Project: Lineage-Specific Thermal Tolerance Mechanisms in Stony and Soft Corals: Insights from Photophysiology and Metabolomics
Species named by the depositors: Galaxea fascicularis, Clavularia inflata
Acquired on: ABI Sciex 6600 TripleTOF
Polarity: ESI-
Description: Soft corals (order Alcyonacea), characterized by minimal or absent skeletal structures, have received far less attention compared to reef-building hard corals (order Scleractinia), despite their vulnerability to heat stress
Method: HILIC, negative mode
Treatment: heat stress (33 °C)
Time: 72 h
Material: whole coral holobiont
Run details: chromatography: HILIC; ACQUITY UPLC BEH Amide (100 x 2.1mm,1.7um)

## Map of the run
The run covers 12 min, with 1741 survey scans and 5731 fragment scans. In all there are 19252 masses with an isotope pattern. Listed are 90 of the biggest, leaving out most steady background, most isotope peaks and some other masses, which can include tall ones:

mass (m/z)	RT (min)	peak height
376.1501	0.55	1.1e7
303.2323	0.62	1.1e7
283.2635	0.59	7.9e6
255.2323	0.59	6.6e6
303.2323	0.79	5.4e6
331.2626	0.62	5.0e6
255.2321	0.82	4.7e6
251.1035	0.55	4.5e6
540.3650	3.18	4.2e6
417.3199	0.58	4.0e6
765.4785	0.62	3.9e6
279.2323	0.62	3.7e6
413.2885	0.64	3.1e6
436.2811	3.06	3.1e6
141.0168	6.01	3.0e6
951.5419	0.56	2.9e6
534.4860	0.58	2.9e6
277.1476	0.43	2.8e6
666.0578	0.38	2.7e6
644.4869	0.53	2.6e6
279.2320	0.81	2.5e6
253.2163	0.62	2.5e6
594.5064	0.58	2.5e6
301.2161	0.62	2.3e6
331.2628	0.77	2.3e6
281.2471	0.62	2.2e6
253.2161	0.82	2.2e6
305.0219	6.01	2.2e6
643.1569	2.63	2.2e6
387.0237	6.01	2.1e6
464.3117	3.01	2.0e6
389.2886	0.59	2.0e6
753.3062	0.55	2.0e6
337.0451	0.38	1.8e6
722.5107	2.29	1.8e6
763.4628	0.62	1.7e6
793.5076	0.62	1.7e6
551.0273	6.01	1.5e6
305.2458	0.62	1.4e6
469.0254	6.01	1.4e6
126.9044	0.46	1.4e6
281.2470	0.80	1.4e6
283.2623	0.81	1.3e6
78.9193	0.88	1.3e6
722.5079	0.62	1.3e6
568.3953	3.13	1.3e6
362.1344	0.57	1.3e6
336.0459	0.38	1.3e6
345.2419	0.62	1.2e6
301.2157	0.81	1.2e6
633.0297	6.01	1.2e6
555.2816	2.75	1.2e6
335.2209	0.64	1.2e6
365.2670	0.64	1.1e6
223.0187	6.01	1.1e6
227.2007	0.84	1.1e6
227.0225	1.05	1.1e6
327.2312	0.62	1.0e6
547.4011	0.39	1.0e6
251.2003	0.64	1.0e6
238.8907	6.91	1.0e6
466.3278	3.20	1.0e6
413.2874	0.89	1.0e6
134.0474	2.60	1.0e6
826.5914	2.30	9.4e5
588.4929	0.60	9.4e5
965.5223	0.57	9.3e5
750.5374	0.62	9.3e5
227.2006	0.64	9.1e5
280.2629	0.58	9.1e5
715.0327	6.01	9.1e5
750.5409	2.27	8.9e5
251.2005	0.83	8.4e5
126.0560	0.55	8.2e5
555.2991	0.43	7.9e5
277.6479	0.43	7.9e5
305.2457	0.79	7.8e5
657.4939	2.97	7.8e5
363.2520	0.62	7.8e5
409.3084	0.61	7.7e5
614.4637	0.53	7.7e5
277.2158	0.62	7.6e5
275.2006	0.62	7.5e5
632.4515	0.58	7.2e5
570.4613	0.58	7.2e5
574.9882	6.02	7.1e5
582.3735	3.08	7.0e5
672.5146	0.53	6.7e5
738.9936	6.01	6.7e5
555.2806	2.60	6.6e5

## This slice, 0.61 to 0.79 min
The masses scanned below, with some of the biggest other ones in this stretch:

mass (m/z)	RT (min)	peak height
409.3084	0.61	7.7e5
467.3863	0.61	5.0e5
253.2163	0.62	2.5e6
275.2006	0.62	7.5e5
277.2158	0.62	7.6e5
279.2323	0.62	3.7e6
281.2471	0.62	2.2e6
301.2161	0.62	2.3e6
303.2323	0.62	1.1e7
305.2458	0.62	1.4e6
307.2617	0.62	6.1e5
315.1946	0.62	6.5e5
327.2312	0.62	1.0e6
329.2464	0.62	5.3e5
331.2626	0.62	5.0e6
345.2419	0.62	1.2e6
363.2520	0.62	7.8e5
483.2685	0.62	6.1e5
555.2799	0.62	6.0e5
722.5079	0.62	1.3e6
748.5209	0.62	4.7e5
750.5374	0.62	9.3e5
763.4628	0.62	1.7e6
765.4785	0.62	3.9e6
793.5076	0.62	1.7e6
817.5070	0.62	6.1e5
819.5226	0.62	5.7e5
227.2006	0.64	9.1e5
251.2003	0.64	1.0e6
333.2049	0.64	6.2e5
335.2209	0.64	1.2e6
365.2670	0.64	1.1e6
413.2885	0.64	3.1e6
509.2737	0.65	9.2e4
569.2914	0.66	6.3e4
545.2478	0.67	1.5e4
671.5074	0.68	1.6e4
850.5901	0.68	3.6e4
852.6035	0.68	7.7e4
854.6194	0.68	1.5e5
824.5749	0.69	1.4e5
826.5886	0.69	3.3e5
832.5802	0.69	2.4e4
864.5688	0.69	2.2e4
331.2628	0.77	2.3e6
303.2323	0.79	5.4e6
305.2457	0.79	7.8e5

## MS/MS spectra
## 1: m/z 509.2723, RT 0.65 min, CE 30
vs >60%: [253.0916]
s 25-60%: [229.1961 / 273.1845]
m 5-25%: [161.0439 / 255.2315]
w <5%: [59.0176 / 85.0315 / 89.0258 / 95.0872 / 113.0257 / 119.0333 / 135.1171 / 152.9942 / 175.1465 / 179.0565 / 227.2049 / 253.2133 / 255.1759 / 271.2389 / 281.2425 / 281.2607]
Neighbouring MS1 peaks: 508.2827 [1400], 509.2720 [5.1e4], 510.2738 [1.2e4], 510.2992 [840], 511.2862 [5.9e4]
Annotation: Likely the lipid MGMG 18:5 (C27H42O9, [M-H]-).
Peak assignments: 273.1845: C18H25O2- | 255.2315: C16H31O2- | 255.1759: C18H23O- | 253.0916: C9H17O8- | 229.1961: C17H25- | 161.0439: C6H9O5-

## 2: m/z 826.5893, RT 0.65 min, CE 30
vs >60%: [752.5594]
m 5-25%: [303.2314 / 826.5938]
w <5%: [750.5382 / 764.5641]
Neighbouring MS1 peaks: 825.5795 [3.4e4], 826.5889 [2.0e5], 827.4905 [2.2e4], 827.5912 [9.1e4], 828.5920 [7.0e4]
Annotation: Likely formula C44H82NO7P ([M+CH3COO]-, ion C46H85NO9P-).
Peak assignments: 826.5938: precursor | 303.2314: C20H31O2-

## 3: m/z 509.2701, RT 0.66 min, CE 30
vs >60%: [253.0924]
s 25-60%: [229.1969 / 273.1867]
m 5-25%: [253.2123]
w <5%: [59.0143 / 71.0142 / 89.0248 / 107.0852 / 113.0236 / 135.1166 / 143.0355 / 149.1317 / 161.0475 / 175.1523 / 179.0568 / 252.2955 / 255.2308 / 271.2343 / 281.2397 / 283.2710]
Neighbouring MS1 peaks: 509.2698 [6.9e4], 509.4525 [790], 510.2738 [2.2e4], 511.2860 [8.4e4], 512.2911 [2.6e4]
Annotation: Likely the lipid MGMG 18:5 (C27H42O9, [M-H]-).
Peak assignments: 273.1867: C18H25O2- | 253.0924: C9H17O8- | 229.1969: C17H25-

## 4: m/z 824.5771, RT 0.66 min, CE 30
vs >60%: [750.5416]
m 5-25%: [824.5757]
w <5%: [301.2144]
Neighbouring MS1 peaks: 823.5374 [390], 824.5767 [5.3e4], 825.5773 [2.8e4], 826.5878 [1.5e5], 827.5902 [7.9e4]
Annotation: Ion formula C46H83NO9P-; adduct and structure open.
Peak assignments: 824.5757: precursor | 750.5416: C43H77NO7P- (loss of C3H6O2)

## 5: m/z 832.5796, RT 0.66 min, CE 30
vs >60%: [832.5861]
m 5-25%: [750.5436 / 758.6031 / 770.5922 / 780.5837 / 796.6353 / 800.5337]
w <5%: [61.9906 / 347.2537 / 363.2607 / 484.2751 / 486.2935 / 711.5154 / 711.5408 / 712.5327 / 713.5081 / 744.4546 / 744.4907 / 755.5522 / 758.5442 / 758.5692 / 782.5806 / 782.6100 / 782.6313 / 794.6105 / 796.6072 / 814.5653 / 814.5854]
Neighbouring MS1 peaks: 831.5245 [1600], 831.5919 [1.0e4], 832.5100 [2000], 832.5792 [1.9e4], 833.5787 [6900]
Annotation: Ion formula probably C48H83NO8P-. Another ion of the same compound would help confirm this.

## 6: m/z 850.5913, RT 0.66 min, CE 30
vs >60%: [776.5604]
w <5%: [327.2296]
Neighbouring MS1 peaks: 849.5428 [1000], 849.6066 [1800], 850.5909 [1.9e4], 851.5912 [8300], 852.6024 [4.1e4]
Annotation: Likely the lipid PC O-38:6 (C46H82NO7P, [M+CH3COO]-).

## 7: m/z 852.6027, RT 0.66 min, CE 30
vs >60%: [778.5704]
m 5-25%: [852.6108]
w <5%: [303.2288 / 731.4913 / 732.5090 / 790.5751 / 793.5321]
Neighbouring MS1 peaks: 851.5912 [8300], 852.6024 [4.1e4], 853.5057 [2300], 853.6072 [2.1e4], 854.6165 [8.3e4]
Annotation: Likely the lipid PC O-38:5 (C46H84NO7P, [M+CH3COO]-).
Peak assignments: 852.6108: precursor | 778.5704: C45H81NO7P- (loss of C3H6O2)

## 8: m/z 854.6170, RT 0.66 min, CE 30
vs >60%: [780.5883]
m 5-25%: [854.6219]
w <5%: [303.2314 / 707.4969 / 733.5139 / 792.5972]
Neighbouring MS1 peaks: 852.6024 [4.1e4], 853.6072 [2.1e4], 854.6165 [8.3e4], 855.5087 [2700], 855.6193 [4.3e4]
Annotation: Likely formula C46H86NO7P ([M+CH3COO]-, ion C48H89NO9P-).
Peak assignments: 854.6219: precursor | 780.5883: C45H83NO7P- (loss of C3H6O2)

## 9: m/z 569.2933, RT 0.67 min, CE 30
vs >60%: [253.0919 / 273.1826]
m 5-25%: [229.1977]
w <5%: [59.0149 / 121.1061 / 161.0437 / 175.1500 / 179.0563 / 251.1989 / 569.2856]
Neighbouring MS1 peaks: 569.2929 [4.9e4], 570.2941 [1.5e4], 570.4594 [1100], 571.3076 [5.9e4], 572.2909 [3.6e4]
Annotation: A weak lead: MGMG 18:5, C27H42O9, [M+CH3COO]-.
Peak assignments: 253.0919: C9H17O8- | 229.1977: C17H25- | 175.1500: C13H19-

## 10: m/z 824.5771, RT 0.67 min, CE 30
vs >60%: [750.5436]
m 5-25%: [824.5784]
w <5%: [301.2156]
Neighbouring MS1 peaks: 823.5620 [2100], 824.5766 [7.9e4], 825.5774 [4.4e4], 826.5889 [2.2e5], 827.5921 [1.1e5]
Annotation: Ion formula C46H83NO9P-; adduct and structure open.
Peak assignments: 824.5784: precursor | 750.5436: C43H77NO7P- (loss of C3H6O2)

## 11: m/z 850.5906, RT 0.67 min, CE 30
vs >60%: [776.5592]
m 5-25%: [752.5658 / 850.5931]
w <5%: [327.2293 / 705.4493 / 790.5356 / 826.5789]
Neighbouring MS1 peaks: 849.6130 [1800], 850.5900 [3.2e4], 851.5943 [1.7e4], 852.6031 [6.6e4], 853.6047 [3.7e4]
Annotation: Likely the lipid PC O-38:6 (C46H82NO7P, [M+CH3COO]-).

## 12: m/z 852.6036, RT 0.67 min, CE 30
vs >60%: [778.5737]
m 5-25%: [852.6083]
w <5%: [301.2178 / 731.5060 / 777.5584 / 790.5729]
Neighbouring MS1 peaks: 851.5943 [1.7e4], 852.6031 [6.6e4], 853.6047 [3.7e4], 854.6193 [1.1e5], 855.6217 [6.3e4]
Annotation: Likely the lipid PC O-38:5 (C46H84NO7P, [M+CH3COO]-).
Peak assignments: 852.6083: precursor | 778.5737: C45H81NO7P- (loss of C3H6O2)

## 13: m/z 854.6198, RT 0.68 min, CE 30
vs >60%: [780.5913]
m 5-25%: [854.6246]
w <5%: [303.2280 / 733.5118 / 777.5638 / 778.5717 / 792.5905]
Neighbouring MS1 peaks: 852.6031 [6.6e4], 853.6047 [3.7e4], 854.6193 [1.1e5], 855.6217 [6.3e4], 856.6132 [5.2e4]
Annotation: Likely formula C46H86NO7P ([M+CH3COO]-, ion C48H89NO9P-).

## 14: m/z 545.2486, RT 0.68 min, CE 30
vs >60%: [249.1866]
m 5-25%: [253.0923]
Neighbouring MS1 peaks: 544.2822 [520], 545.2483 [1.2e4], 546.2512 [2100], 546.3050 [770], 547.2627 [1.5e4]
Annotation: Comes out with scan 9, and together they fit one molecule, C27H42O9, as [M+CH3COO]- there and [M+Cl]- here. Likely the lipid MGMG 18:5 (C27H42O9, [M+Cl]-). Another ion of the same compound would help confirm this.
Peak assignments: 253.0923: C9H17O8- | 249.1866: C16H25O2-

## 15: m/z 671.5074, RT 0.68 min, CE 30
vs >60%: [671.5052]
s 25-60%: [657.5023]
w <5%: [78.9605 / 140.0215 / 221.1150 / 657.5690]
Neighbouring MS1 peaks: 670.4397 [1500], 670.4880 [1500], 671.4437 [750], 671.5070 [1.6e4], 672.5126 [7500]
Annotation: Likely the lipid SM 32:2;O2 (C37H73N2O6P, [M-H]-).
Peak assignments: 671.5052: precursor | 657.5023: C36H70N2O6P- (loss of CH2)

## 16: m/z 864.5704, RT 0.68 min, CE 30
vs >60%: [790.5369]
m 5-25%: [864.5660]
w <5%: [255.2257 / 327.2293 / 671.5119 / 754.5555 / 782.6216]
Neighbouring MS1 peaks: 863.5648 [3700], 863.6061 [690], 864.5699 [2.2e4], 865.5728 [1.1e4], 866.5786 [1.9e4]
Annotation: Likely the lipid PC 38:6 (C46H80NO8P, [M+CH3COO]-).
Peak assignments: 864.5660: precursor | 790.5369: C45H77NO8P- (loss of C3H6O2)

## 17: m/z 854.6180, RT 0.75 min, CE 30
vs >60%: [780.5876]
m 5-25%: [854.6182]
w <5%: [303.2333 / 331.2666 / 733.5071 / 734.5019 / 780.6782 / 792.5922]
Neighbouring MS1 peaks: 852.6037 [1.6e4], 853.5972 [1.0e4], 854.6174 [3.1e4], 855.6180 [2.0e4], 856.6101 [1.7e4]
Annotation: Ion formula probably C48H89NO9P-.
Peak assignments: 854.6182: precursor | 780.5876: C45H83NO7P- (loss of C3H6O2)

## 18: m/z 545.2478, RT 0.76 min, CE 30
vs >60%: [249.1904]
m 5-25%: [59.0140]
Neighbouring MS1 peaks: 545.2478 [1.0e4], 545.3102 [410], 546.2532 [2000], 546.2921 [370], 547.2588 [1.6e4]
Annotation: Elutes with scan 9, and the two masses fit one molecule, C27H42O9, as [M+CH3COO]- there and [M+Cl]- here. That would make the ion C27H42ClO9-.

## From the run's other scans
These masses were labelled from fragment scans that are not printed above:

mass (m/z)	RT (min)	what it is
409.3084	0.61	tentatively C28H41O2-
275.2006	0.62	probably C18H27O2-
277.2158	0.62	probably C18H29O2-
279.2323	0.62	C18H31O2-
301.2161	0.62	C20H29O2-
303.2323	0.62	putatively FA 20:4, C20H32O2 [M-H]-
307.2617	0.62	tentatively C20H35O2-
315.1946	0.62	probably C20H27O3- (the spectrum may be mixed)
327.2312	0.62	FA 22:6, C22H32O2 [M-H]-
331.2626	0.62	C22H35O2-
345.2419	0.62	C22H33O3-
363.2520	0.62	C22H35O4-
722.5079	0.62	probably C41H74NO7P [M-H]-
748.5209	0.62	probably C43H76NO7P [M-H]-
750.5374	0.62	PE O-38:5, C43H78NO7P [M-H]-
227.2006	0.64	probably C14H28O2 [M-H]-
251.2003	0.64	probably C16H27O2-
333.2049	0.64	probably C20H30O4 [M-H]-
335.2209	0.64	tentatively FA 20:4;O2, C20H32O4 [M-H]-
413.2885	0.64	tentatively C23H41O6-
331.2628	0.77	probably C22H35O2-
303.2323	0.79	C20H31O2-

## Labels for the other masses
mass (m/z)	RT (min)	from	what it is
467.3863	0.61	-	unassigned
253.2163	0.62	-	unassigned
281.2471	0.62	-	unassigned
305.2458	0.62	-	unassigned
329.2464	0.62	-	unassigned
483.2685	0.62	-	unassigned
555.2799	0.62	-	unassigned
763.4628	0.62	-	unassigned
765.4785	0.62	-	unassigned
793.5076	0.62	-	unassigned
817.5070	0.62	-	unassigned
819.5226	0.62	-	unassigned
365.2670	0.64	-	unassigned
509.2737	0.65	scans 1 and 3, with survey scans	probably an isotope peak of 507.2688, and not the ion that its scan alone suggests
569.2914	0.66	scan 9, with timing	probably [M+CH3COO]- of the molecule that gives 545.2478 (likely MGMG 18:5)
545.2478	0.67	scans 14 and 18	likely MGMG 18:5, C27H42O9 [M+Cl]-
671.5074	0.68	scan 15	likely SM 32:2;O2, C37H73N2O6P [M-H]-
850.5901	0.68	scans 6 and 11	likely PC O-38:6, C46H82NO7P [M+CH3COO]-
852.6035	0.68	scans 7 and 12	likely PC O-38:5, C46H84NO7P [M+CH3COO]-
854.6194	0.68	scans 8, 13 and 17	probably C46H86NO7P [M+CH3COO]-
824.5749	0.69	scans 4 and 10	C46H83NO9P-
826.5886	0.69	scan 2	probably C44H82NO7P [M+CH3COO]-
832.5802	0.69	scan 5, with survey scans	probably an isotope peak of 829.5729, and not the ion that its scan alone suggests
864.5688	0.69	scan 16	likely PC 38:6, C46H80NO8P [M+CH3COO]-
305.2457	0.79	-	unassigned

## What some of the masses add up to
- At 0.67 min, 2 masses probably come from one molecule, likely MGMG 18:5 (C27H42O9): 545.2478 [M+Cl]- and 569.2914 [M+CH3COO]-.